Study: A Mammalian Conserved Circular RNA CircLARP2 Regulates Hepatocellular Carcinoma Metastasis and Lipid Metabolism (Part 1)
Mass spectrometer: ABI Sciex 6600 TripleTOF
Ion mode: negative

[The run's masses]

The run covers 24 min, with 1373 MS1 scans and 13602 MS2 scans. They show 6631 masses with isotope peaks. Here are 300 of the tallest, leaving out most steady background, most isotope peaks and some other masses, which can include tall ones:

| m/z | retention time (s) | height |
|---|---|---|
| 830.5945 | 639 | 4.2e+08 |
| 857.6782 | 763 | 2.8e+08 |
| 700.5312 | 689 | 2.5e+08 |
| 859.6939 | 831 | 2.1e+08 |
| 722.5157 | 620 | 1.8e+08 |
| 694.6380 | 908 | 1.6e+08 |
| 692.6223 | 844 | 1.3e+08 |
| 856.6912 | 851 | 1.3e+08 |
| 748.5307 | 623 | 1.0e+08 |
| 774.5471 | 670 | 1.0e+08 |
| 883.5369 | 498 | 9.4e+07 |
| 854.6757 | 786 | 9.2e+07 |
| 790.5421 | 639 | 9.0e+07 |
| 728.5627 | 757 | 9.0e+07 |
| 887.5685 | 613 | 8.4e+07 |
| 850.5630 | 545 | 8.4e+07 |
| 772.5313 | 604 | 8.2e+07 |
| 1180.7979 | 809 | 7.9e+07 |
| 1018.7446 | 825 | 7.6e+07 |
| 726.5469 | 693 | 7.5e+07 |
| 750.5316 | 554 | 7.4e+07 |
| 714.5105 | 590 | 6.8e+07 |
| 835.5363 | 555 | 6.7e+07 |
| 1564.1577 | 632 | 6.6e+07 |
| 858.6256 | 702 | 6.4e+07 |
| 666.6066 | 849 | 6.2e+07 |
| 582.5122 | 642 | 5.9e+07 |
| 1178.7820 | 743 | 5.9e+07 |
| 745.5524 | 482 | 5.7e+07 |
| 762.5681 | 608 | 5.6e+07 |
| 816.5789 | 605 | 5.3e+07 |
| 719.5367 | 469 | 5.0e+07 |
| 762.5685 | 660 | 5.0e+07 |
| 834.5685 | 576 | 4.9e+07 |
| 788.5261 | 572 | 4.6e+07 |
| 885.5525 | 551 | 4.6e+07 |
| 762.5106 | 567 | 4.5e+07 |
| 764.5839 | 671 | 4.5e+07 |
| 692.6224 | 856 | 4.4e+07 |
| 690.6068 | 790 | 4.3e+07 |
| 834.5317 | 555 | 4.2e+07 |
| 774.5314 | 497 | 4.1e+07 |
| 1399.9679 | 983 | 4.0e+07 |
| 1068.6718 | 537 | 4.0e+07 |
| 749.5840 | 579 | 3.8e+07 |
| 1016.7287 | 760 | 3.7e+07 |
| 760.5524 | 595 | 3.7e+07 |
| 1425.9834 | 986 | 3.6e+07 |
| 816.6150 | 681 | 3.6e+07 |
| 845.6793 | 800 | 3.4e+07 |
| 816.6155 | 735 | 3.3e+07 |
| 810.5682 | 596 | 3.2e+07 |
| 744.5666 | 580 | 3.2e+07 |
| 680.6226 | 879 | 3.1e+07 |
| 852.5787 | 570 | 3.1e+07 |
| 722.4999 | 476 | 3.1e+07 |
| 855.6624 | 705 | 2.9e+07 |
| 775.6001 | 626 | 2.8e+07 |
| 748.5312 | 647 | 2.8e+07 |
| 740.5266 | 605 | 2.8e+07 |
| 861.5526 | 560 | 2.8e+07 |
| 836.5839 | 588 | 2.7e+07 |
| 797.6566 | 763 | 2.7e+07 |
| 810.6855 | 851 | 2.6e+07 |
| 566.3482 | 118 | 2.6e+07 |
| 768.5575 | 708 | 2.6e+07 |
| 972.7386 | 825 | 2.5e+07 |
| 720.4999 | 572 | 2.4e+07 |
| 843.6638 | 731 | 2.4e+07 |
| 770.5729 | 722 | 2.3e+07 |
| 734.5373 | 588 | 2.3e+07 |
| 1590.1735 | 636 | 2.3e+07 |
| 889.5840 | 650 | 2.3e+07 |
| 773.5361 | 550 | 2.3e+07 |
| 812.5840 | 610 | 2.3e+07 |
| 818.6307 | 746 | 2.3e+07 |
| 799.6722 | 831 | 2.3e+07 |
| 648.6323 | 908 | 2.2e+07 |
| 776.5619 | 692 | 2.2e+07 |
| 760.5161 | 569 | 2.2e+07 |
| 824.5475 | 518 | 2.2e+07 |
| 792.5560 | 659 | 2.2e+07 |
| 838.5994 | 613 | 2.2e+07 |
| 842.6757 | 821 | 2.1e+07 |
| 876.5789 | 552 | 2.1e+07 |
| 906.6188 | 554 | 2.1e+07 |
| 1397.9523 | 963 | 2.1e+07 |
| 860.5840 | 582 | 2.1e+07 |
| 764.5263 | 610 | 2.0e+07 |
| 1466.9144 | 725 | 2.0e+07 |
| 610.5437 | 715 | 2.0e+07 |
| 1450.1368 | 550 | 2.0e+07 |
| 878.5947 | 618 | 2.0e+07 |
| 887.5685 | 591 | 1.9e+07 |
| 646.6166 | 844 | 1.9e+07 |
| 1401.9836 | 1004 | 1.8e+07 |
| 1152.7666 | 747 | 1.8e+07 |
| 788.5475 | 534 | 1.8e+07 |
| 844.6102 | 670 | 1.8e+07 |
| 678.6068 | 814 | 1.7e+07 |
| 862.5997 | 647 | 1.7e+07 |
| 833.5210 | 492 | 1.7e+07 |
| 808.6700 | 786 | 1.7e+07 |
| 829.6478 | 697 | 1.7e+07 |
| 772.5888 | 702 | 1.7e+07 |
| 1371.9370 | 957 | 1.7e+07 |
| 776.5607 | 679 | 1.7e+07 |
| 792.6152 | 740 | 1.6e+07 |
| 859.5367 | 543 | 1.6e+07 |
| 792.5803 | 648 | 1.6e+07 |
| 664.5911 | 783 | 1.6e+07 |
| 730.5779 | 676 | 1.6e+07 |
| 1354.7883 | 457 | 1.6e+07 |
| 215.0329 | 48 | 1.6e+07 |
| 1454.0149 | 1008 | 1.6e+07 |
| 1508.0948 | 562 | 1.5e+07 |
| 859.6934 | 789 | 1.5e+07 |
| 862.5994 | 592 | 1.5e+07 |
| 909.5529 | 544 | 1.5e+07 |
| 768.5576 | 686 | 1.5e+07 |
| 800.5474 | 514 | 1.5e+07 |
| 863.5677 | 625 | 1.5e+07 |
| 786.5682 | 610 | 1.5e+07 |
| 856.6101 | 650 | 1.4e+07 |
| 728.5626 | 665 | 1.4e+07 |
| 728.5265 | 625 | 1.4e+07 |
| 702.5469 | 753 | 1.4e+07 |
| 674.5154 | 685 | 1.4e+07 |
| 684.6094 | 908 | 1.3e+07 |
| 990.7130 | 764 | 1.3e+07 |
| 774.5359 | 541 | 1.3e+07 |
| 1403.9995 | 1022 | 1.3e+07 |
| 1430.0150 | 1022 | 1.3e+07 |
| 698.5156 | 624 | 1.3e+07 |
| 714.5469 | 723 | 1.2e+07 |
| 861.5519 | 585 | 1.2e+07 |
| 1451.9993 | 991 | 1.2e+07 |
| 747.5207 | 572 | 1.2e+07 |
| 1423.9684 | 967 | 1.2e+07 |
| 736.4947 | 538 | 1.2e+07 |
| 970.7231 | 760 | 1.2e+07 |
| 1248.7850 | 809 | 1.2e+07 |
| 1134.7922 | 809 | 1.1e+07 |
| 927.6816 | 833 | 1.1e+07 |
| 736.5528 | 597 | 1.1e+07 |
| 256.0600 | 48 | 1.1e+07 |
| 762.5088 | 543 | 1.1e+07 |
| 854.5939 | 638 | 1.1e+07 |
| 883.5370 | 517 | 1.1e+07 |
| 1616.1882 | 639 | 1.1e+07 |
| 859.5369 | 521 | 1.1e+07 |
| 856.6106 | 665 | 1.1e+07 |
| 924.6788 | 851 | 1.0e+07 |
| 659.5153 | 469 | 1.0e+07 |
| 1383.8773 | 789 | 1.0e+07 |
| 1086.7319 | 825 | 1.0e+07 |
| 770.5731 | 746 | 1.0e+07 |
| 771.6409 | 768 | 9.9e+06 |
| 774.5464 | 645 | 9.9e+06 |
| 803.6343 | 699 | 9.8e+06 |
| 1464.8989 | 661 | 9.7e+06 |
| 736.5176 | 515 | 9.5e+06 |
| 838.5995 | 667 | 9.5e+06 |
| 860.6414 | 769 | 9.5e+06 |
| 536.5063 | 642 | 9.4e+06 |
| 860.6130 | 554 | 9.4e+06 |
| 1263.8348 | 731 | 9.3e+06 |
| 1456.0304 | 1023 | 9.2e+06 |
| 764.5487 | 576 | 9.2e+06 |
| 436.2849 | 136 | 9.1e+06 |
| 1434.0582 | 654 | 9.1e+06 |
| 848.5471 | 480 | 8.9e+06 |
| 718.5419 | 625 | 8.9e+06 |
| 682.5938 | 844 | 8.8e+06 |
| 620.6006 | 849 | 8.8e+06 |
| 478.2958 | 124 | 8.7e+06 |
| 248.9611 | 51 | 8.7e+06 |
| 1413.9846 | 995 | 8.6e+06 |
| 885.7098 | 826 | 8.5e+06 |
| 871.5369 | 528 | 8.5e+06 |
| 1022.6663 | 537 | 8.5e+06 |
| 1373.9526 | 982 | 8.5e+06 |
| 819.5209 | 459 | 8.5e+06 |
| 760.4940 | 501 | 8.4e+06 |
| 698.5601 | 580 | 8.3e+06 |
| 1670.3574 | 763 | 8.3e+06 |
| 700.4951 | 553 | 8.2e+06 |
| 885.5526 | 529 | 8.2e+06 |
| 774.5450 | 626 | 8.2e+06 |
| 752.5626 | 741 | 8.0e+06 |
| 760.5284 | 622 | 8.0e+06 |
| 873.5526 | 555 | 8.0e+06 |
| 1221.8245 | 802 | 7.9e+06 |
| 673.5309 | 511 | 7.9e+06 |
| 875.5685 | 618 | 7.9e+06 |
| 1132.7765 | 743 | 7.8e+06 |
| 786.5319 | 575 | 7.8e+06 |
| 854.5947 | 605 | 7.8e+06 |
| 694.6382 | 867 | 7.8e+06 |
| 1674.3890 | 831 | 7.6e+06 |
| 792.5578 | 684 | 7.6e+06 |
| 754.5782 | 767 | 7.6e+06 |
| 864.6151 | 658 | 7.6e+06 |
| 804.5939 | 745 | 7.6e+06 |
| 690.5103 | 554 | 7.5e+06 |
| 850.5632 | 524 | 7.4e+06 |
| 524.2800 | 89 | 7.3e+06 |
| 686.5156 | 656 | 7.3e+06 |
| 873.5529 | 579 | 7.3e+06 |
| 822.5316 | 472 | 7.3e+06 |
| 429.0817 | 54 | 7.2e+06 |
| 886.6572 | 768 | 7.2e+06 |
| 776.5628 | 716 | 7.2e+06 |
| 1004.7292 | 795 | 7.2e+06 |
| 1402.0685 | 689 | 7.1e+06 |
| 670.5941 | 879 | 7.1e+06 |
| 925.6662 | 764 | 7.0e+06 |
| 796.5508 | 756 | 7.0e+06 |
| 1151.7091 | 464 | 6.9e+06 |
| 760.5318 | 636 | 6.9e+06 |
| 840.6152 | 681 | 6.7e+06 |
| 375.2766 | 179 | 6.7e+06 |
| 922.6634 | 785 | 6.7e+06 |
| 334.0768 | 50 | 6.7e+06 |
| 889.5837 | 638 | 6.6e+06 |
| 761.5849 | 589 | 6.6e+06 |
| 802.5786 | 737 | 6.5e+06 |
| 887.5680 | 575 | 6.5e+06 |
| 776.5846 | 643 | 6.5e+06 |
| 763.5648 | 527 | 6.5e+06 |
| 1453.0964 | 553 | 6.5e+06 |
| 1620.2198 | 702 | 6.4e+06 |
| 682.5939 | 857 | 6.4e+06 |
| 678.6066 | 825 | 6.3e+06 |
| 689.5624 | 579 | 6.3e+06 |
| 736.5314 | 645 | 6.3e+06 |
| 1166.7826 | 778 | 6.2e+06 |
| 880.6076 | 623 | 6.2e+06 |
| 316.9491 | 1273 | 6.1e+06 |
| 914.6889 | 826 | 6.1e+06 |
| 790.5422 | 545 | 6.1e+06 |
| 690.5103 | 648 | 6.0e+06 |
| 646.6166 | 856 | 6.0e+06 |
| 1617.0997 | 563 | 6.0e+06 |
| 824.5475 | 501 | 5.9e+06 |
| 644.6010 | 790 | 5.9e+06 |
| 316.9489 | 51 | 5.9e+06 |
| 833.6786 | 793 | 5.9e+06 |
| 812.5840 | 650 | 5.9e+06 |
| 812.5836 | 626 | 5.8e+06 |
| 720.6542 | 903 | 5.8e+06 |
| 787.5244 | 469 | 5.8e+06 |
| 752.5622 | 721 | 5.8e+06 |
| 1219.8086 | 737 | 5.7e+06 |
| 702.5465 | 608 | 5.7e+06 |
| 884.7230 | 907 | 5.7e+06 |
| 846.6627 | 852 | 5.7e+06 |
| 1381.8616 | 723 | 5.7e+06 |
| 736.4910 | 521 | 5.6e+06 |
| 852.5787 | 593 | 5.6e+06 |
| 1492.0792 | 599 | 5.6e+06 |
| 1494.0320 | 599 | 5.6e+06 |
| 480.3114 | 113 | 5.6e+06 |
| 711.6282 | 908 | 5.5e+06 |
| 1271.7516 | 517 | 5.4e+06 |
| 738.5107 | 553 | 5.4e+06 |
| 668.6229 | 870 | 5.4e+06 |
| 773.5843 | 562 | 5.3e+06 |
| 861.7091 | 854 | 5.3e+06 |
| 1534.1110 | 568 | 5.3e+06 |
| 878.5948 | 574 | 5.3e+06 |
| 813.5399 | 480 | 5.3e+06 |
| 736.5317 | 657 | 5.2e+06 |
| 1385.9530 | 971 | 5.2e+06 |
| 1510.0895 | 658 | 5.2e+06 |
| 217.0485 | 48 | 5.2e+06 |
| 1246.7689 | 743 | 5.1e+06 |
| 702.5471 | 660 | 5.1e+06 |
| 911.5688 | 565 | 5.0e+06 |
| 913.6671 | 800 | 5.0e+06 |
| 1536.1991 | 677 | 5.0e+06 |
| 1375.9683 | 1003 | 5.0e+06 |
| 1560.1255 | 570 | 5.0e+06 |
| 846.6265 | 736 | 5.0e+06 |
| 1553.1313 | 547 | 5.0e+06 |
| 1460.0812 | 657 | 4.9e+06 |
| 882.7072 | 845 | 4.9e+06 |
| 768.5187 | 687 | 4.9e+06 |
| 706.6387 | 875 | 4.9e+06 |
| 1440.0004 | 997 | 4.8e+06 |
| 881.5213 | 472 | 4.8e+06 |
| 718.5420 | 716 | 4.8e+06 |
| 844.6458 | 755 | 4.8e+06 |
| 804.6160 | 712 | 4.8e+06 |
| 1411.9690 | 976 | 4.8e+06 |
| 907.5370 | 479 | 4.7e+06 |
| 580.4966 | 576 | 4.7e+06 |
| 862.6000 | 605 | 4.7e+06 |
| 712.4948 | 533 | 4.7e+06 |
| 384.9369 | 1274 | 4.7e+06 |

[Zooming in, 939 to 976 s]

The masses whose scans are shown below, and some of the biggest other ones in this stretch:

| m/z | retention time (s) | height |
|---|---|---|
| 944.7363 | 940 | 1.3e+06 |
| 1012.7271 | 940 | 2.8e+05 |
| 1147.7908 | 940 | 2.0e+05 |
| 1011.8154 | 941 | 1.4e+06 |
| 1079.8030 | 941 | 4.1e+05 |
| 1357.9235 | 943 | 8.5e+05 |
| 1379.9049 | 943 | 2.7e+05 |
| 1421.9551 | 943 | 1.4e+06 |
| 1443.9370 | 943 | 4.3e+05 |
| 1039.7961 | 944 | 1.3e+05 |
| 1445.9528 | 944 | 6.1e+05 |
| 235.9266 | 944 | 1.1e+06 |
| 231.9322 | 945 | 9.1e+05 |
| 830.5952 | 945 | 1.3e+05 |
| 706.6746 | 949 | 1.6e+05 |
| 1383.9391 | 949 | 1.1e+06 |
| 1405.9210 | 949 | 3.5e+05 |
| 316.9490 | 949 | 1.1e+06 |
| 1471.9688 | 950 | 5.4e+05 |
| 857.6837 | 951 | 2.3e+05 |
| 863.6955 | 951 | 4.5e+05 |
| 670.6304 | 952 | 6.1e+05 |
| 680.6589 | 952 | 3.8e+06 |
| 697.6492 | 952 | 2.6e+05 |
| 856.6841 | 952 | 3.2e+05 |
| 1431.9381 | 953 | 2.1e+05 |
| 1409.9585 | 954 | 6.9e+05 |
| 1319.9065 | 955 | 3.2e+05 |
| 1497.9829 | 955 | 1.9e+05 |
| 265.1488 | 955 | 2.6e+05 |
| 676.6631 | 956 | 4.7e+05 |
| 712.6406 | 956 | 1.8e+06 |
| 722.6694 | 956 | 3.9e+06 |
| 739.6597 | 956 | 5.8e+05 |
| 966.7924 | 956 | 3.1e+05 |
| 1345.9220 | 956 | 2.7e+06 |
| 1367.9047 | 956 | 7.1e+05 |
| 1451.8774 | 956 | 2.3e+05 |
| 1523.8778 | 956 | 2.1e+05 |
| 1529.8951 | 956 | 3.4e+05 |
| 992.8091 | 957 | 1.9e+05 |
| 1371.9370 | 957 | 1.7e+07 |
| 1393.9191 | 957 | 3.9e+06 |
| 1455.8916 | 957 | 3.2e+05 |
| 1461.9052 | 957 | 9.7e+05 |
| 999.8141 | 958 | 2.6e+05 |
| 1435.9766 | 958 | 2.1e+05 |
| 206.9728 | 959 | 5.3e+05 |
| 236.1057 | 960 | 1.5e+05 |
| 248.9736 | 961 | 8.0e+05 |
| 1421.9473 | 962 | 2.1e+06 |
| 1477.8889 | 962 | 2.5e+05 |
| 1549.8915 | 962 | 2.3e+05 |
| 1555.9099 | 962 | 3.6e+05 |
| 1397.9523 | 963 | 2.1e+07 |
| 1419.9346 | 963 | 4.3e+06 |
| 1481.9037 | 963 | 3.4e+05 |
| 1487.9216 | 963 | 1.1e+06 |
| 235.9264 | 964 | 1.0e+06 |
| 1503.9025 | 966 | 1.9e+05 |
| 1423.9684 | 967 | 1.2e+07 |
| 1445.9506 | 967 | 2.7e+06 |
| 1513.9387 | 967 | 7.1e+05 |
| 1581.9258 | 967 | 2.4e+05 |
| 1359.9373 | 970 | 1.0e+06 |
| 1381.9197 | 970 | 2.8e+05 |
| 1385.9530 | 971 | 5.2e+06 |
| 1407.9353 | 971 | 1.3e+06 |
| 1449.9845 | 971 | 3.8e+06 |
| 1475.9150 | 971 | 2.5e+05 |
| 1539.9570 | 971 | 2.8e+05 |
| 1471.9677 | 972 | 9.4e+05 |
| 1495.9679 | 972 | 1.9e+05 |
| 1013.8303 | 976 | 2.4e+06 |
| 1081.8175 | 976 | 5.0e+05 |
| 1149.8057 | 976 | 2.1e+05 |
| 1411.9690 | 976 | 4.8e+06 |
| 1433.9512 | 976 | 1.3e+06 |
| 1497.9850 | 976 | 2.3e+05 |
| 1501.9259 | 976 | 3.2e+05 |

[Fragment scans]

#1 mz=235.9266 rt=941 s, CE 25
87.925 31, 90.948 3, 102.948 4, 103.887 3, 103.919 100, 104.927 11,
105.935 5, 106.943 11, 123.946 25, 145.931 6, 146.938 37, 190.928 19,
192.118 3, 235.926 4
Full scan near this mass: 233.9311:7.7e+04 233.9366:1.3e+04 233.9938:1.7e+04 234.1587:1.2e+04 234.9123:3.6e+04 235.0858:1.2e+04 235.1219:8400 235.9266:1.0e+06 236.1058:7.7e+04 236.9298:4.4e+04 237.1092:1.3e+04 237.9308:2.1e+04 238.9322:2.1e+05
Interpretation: Reads as inorganic or metal-containing ion. (p = 0.80)

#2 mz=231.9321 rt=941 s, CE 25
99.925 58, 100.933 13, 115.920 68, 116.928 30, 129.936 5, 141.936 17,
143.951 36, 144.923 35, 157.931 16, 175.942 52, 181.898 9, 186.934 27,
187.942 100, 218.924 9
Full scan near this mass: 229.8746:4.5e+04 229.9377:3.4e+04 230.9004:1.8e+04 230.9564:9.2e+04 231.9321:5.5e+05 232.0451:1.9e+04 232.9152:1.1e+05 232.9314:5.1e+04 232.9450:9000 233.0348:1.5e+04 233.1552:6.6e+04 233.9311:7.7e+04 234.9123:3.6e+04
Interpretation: Reads as inorganic or metal-containing ion. (p = 0.80)

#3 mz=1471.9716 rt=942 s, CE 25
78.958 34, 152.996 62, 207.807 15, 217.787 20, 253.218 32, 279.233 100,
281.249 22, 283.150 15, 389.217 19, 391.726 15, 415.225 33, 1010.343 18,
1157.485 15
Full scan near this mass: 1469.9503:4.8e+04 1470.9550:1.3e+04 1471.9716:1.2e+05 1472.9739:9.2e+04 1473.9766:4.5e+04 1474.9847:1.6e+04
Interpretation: Ion formula probably C83H141O17P2-. (p = 0.82). Likely class: Glycerophospholipids.
Peak assignments:
283.150 = C22H19-
281.249 = C18H33O2-
279.233 = C18H31O2-
253.218 = C16H29O2-
152.996 = C3H6O5P-

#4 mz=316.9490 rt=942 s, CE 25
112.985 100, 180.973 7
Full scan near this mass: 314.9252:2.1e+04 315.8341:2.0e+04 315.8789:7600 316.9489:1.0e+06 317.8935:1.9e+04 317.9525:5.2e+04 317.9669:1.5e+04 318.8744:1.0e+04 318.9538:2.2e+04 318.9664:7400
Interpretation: Reads as inorganic or metal-containing ion. (p = 0.80)

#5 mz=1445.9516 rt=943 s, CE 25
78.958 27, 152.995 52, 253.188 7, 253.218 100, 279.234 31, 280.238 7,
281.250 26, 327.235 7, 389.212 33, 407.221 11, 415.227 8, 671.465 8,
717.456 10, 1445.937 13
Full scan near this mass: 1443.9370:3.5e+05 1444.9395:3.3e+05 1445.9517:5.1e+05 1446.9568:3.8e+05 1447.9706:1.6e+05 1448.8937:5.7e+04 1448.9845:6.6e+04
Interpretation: Tentatively the lipid CL 72:9 (C81H140O17P2, [M-H]-). (p = 0.53).
Peak assignments:
1445.937 = C81H139O17P2- (precursor)
415.227 = C21H36O6P-
407.221 = C19H36O7P-
389.212 = C19H34O6P-
281.250 = C18H33O2-
279.234 = C18H31O2-
253.218 = C16H29O2-
152.995 = C3H6O5P-

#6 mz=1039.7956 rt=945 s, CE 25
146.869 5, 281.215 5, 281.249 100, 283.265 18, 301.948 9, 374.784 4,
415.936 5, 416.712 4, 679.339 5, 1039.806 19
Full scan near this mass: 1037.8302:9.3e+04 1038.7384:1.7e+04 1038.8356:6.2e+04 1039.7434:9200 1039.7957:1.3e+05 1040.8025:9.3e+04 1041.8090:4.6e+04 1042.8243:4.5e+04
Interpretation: Likely formula C60H113O11P ([M-H]-, ion C60H112O11P-). (p = 0.88). Likely class: Glycerophospholipids. A better scan would help confirm this.
Ranked candidates for C60H113O11P [M-H]-:
0.26 CCCCCCCCC=CCCCCCCCC(=O)OC(CO)COP(=O)(O)OCC(COC(=O)CCCCCCCCCCCCCCCCC)OC(=O)CCCCCCCC=CCCCCCCCC
0.07 CCCCCCCCC=CCCCCCCCCCC(=O)OCC(COP(=O)(O)OCC(CO)OC(=O)CCCCCCCCCCCCCCC)OC(=O)CCCCCCCC=CCCCCCCCC
0.06 CCCCCCCCC=CCCCCCCCCCC(=O)OC(COC(=O)CCCCCCCC=CCCCCCCCC)COP(=O)(O)OCC(CO)OC(=O)CCCCCCCCCCCCCCC
0.61 other
Peak assignments:
1039.806 = C60H112O11P- (precursor)
283.265 = C18H35O2-
281.249 = C18H33O2-

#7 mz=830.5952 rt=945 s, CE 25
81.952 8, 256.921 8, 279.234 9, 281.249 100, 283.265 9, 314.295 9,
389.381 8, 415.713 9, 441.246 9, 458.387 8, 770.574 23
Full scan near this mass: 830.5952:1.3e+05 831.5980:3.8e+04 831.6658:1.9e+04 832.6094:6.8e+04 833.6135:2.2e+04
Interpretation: PC 18:1_18:1, C44H84NO8P, [M+HCOO]-; phosphatidylcholine by its class-specific fragments.
Peak assignments:
770.574 = C43H81NO8P- (C2H4O2 lost)
458.387 = C26H52NO5-
389.381 = C27H49O-
283.265 = C18H35O2-
281.249 = C18H33O2-
279.234 = C18H31O2-

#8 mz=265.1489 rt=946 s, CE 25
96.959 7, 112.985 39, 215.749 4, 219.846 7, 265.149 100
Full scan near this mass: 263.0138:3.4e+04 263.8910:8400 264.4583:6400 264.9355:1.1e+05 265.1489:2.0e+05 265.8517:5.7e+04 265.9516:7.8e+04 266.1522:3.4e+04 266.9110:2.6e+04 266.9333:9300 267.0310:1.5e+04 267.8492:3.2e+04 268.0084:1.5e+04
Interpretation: Ion formula probably C12H25O4S-.

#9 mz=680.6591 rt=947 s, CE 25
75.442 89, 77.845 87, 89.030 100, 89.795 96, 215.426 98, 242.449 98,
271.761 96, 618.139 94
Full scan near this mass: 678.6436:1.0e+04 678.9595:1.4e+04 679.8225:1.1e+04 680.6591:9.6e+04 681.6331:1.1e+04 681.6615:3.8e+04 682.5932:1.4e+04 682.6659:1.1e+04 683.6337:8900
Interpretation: Ion formula probably C43H86NO4-. A better scan would help confirm this. Some main peaks are unassigned, so the spectrum may be mixed.

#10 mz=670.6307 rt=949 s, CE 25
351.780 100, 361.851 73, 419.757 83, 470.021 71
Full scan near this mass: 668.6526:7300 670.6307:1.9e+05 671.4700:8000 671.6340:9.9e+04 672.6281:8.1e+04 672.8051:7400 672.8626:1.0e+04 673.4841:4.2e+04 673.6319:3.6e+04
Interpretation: Elutes with scan 9, and together they fit one molecule, C42H85NO2, as [M+HCOO]- there and [M+Cl]- here. From this scan alone: Reads as inorganic or metal-containing ion. (p = 0.65)

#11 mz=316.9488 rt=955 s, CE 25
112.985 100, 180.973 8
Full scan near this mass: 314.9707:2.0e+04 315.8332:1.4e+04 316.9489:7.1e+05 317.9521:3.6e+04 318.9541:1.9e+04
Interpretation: Reads as inorganic or metal-containing ion. (p = 0.80)

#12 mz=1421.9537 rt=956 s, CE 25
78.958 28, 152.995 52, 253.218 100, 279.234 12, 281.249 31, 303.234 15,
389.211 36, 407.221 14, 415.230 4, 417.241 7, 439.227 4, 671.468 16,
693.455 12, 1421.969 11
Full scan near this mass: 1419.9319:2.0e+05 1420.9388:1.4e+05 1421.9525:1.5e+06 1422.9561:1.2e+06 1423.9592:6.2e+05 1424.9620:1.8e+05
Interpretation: Ion formula probably C79H139O17P2-. (p = 0.79). Likely class: Glycerophospholipids. A better scan would help confirm this.
Peak assignments:
1421.969 = C79H139O17P2- (precursor)
439.227 = C23H36O6P-
417.241 = C21H38O6P-
407.221 = C19H36O7P-
389.211 = C19H34O6P-
303.234 = C20H31O2-
281.249 = C18H33O2-
279.234 = C18H31O2-
253.218 = C16H29O2-
152.995 = C3H6O5P-

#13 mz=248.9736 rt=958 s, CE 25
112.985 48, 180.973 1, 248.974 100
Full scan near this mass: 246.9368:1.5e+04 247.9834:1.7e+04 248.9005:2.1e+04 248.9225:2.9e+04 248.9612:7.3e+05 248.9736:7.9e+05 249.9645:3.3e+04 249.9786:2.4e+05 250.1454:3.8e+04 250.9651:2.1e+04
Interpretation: Reads as inorganic or metal-containing ion. A better scan would help confirm this. (p = 0.78)

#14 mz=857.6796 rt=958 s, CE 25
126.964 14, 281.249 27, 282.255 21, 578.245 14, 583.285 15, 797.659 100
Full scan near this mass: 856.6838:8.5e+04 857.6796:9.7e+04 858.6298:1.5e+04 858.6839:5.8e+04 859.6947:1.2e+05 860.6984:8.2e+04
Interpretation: The ion is C48H94N2O8P-. A better scan would help confirm this.

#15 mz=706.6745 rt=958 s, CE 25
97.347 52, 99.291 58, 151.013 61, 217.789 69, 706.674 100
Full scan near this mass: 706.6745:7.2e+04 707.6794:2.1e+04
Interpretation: Ion formula probably C45H88NO4-. Another ion of the same compound would help confirm this. Some main peaks are unassigned, so the spectrum may be mixed.

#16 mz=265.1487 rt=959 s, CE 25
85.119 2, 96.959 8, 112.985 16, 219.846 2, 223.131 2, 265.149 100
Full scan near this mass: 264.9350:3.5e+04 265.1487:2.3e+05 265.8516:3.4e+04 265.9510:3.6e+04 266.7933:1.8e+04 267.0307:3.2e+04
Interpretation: Ion formula probably C12H25O4S-.

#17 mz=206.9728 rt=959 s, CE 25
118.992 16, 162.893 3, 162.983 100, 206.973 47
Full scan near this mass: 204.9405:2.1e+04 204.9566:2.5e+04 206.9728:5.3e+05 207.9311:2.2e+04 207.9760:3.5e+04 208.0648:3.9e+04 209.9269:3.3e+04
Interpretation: Reads as inorganic or metal-containing ion. (p = 0.80)

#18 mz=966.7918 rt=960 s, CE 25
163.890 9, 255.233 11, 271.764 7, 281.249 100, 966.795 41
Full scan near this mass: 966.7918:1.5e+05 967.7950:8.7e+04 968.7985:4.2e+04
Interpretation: Likely formula C57H110NO8P ([M-H]-, ion C57H109NO8P-). (p = 0.75).
Peak assignments:
966.795 = C57H109NO8P- (precursor)
281.249 = C18H33O2-
255.233 = C16H31O2-

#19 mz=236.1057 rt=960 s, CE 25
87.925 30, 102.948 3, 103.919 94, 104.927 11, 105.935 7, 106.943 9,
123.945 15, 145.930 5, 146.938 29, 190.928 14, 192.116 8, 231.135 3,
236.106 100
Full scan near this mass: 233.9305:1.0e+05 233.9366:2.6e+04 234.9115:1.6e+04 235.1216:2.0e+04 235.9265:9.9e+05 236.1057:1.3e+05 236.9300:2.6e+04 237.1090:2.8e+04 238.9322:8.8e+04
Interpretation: Reads as inorganic or metal-containing ion. (p = 0.80) The spectrum may be mixed.

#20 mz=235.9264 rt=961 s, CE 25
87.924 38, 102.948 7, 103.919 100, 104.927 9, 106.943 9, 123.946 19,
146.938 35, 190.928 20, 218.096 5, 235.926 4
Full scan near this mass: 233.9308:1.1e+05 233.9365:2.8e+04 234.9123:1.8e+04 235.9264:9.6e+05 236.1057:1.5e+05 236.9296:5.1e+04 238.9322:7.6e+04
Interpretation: Reads as inorganic or metal-containing ion. (p = 0.80)

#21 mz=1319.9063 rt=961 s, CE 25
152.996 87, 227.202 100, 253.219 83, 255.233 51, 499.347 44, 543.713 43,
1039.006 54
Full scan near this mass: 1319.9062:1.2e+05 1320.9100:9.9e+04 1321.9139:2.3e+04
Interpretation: Tentatively the lipid CL 62:2 (C71H134O17P2, [M-H]-). (p = 0.59).
Peak assignments:
255.233 = C16H31O2-
227.202 = C14H27O2-
152.996 = C3H6O5P-

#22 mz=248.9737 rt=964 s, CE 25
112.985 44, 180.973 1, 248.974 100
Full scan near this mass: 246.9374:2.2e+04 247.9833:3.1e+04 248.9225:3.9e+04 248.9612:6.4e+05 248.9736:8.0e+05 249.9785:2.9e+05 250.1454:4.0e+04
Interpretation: Reads as inorganic or metal-containing ion. A better scan would help confirm this. (p = 0.78)

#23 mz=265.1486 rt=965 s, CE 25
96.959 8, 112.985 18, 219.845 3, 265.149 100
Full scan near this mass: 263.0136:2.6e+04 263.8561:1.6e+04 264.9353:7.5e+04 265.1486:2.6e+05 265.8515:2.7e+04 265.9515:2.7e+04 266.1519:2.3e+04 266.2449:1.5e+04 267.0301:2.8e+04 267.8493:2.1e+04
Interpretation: Ion formula probably C12H25O4S-.

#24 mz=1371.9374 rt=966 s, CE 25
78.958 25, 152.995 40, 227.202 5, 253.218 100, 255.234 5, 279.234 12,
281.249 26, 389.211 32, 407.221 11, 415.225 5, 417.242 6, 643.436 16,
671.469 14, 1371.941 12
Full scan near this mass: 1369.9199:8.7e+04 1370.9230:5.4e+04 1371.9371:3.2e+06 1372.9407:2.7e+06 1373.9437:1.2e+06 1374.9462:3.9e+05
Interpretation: Ion formula probably C75H137O17P2-. (p = 0.61).
Peak assignments:
1371.941 = C75H137O17P2- (precursor)
417.242 = C21H38O6P-
415.225 = C21H36O6P-
407.221 = C19H36O7P-
389.211 = C19H34O6P-
281.249 = C18H33O2-
279.234 = C18H31O2-
255.234 = C16H31O2-
253.218 = C16H29O2-
227.202 = C14H27O2-
152.995 = C3H6O5P-

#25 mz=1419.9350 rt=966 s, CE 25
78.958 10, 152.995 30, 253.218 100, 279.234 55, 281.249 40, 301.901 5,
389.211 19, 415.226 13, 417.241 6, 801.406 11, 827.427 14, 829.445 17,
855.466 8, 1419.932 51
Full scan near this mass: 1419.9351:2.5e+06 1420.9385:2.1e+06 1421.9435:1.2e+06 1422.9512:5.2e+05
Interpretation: Ion formula probably C77H138NaO17P2-. (p = 0.70). Likely class: Glycerophospholipids. Another ion of the same compound would help confirm this.
Peak assignments:
1419.932 = C77H138NaO17P2- (precursor)
281.249 = C18H33O2-
279.234 = C18H31O2-
253.218 = C16H29O2-

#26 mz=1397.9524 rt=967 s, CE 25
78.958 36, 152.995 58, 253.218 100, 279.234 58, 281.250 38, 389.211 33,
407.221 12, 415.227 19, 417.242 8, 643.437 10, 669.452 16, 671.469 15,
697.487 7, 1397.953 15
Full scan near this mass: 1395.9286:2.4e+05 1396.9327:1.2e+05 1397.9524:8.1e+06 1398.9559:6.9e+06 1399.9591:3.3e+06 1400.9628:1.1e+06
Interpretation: Tentatively the lipid CL 68:5 (C77H140O17P2, [M-H]-). A better scan would help confirm this. (p = 0.50).
Peak assignments:
1397.953 = C77H139O17P2- (precursor)
417.242 = C21H38O6P-
415.227 = C21H36O6P-
407.221 = C19H36O7P-
389.211 = C19H34O6P-
281.250 = C18H33O2-
279.234 = C18H31O2-
253.218 = C16H29O2-
152.995 = C3H6O5P-

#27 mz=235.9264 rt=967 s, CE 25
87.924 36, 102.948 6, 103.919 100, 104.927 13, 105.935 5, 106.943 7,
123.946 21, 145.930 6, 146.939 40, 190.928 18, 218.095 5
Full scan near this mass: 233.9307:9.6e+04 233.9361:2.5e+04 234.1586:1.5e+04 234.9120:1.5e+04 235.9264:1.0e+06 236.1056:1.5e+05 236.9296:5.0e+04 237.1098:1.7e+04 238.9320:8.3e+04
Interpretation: Reads as inorganic or metal-containing ion. (p = 0.80)

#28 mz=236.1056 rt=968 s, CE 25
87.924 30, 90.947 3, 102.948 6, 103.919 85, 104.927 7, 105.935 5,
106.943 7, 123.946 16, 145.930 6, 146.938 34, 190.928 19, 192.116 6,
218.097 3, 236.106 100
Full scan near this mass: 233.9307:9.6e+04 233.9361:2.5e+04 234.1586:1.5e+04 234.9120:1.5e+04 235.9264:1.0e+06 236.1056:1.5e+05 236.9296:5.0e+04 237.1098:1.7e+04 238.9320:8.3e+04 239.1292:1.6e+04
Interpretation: Reads as inorganic or metal-containing ion. (p = 0.80) The spectrum may be mixed.

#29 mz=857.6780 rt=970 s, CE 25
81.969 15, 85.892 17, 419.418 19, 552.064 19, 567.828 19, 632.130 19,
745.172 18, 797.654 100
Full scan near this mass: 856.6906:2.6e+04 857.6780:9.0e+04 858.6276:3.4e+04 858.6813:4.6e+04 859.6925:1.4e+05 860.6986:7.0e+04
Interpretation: Probably SM 41:2;O2, C46H91N2O6P, as [M+CH3COO]-.

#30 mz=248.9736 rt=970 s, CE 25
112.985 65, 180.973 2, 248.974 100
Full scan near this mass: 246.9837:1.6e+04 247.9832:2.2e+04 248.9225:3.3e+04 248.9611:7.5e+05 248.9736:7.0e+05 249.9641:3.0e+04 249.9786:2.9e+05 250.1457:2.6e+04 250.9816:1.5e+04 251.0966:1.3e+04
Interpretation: Reads as inorganic or metal-containing ion. A better scan would help confirm this. (p = 0.78) The spectrum may be mixed.

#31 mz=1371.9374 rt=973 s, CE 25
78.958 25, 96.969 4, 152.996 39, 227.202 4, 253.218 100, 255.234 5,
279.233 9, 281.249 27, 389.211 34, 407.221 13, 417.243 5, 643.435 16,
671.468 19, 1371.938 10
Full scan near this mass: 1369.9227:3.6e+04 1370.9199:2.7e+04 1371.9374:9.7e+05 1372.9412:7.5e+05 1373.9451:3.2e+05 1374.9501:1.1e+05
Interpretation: Ion formula probably C75H137O17P2-. (p = 0.61).
Peak assignments:
1371.938 = C75H137O17P2- (precursor)
417.243 = C21H38O6P-
407.221 = C19H36O7P-
389.211 = C19H34O6P-
281.249 = C18H33O2-
279.233 = C18H31O2-
255.234 = C16H31O2-
253.218 = C16H29O2-
152.996 = C3H6O5P-

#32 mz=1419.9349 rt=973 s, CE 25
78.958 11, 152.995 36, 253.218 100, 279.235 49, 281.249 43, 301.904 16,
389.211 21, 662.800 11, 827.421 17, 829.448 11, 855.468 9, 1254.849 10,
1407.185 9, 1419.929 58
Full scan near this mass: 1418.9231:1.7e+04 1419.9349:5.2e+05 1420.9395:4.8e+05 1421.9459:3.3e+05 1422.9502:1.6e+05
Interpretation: Elutes with scan 26, and together they fit one molecule, C77H140O17P2, as [M-H]- there and [M+Na-2H]- here. The ion is then C77H138NaO17P2-.
Peak assignments:
1419.929 = C77H138NaO17P2- (precursor)
281.249 = C18H33O2-
279.235 = C18H31O2-
253.218 = C16H29O2-
78.958 = O3P-

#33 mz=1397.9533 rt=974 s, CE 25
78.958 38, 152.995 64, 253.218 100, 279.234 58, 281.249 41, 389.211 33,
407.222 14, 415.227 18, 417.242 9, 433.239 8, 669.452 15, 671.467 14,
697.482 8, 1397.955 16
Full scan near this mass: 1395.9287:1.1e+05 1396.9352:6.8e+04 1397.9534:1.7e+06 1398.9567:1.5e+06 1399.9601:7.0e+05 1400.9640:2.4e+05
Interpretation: Tentatively the lipid CL 68:5 (C77H140O17P2, [M-H]-). A better scan would help confirm this. (p = 0.50).
Peak assignments:
1397.955 = C77H139O17P2- (precursor)
433.239 = C28H33O4-
417.242 = C21H38O6P-
415.227 = C21H36O6P-
407.222 = C19H36O7P-
389.211 = C19H34O6P-
281.249 = C18H33O2-
279.234 = C18H31O2-
253.218 = C16H29O2-
152.995 = C3H6O5P-

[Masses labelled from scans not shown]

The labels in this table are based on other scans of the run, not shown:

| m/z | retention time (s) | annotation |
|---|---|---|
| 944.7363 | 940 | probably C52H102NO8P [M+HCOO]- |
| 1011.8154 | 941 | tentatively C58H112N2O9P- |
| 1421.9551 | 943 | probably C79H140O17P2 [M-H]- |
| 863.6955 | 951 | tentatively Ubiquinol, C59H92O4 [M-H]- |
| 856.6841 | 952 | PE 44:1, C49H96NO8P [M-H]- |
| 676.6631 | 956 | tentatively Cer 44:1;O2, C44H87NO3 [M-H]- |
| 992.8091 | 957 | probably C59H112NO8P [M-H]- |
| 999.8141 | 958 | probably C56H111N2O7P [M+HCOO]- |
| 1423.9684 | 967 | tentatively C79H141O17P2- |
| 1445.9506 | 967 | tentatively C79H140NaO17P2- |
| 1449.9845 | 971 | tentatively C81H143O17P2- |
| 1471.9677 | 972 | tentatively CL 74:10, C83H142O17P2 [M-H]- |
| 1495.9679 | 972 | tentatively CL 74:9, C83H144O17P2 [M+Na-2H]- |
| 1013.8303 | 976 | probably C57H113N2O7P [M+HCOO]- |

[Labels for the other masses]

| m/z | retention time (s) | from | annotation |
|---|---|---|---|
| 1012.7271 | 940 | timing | probably [M+HCOO+HCOONa]- of the molecule that gives 944.7363 (C52H102NO8P) |
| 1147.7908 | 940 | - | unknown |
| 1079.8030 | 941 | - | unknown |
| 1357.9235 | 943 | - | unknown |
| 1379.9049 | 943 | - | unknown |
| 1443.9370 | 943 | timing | probably [M+Na-2H]- of the molecule that gives 1421.9551 (C79H140O17P2) |
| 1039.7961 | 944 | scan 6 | probably C60H113O11P [M-H]- |
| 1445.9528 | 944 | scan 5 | tentatively CL 72:9, C81H140O17P2 [M-H]- |
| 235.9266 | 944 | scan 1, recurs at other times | probably an inorganic or metal-containing ion (perhaps background, or a peak's tail) |
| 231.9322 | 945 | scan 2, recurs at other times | probably an inorganic or metal-containing ion (perhaps background, or a peak's tail) |
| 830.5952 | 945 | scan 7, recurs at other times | PC 18:1_18:1, C44H84NO8P [M+HCOO]- (perhaps background, or a peak's tail) |
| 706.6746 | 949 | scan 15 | tentatively C45H88NO4- (the spectrum may be mixed) |
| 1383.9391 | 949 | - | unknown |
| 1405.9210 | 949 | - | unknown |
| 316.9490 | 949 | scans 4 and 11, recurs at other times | probably an inorganic or metal-containing ion (perhaps background, or a peak's tail) |
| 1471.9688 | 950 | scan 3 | tentatively C83H141O17P2- |
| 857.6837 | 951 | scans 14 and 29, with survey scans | probably an isotope peak of 856.6841, and not the ion that its scan alone suggests |
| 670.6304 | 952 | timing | probably [M+Cl]- of the molecule that gives 680.6589 (tentatively C42H85NO2) |
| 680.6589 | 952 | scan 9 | tentatively C43H86NO4- (the spectrum may be mixed), which with 670.6304 and 697.6492 fits [M+HCOO]- of C42H85NO2 |
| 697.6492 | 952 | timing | probably [M+NO3]- of the molecule that gives 680.6589 (tentatively C42H85NO2) |
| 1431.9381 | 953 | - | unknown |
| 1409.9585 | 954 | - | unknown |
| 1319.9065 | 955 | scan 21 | tentatively CL 62:2, C71H134O17P2 [M-H]- |
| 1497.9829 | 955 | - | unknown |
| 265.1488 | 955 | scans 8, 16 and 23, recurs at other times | tentatively C12H25O4S- (perhaps background, or a peak's tail) |
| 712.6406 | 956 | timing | probably [M+Cl]- of the molecule that gives 676.6631 (tentatively Cer 44:1;O2) |
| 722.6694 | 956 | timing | probably [M+HCOO]- of the molecule that gives 676.6631 (tentatively Cer 44:1;O2) |
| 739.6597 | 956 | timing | probably [M+NO3]- of the molecule that gives 676.6631 (tentatively Cer 44:1;O2) |
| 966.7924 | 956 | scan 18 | probably C57H110NO8P [M-H]- |
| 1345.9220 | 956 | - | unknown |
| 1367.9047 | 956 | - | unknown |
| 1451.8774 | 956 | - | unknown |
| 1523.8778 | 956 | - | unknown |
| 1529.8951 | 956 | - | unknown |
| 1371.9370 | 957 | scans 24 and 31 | tentatively C75H137O17P2- |
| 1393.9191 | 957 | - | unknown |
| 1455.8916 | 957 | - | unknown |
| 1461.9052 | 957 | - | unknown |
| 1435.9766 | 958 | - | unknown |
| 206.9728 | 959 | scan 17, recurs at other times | probably an inorganic or metal-containing ion (perhaps background, or a peak's tail) |
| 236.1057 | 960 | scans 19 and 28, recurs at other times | probably an inorganic or metal-containing ion (perhaps background, or a peak's tail) |
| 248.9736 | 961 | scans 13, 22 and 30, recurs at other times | probably an inorganic or metal-containing ion (perhaps background, or a peak's tail) |
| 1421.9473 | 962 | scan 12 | tentatively C79H139O17P2- |
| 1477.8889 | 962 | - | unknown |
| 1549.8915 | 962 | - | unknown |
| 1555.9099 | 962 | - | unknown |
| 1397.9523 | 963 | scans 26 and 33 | tentatively CL 68:5, C77H140O17P2 [M-H]- |
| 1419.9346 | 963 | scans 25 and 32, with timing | probably [M+Na-2H]- of the molecule that gives 1397.9523 (tentatively CL 68:5) |
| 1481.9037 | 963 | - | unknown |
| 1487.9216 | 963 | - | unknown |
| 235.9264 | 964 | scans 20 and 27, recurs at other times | probably an inorganic or metal-containing ion (perhaps background, or a peak's tail) |
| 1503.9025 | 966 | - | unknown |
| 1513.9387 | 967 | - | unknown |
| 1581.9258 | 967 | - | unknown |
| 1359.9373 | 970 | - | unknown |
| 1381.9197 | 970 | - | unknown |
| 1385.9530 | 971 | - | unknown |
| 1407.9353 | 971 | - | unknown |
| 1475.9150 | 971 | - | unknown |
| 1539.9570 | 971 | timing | probably [M-H+HCOONa]- of the molecule that gives 1471.9677 (tentatively CL 74:10) |
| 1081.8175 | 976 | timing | probably [M+HCOO+HCOONa]- of the molecule that gives 1013.8303 (C57H113N2O7P) |
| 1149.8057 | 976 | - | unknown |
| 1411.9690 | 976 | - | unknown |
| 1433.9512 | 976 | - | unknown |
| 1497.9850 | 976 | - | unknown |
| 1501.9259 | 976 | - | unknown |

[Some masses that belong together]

- At 940 s, 2 masses probably come from one molecule, C52H102NO8P: 944.7363 [M+HCOO]- and 1012.7271 [M+HCOO+HCOONa]-.
- At 943 s, 2 masses probably come from one molecule, C79H140O17P2: 1421.9551 [M-H]- and 1443.9370 [M+Na-2H]-.
- At 952 s, 3 masses probably come from one molecule, C42H85NO2: 680.6589 [M+HCOO]-, 670.6304 [M+Cl]- and 697.6492 [M+NO3]-.
- At 956 s, 4 masses probably come from one molecule, tentatively Cer 44:1;O2 (C44H87NO3): 676.6631 [M-H]-, 722.6694 [M+HCOO]-, 712.6406 [M+Cl]- and 739.6597 [M+NO3]-.
- At 963 s, 2 masses probably come from one molecule, tentatively CL 68:5 (C77H140O17P2): 1397.9523 [M-H]- and 1419.9346 [M+Na-2H]-.
- At 972 s, 2 masses probably come from one molecule, tentatively CL 74:10 (C83H142O17P2): 1471.9677 [M-H]- and 1539.9570 [M-H+HCOONa]-.
- At 976 s, 2 masses probably come from one molecule, C57H113N2O7P: 1013.8303 [M+HCOO]- and 1081.8175 [M+HCOO+HCOONa]-.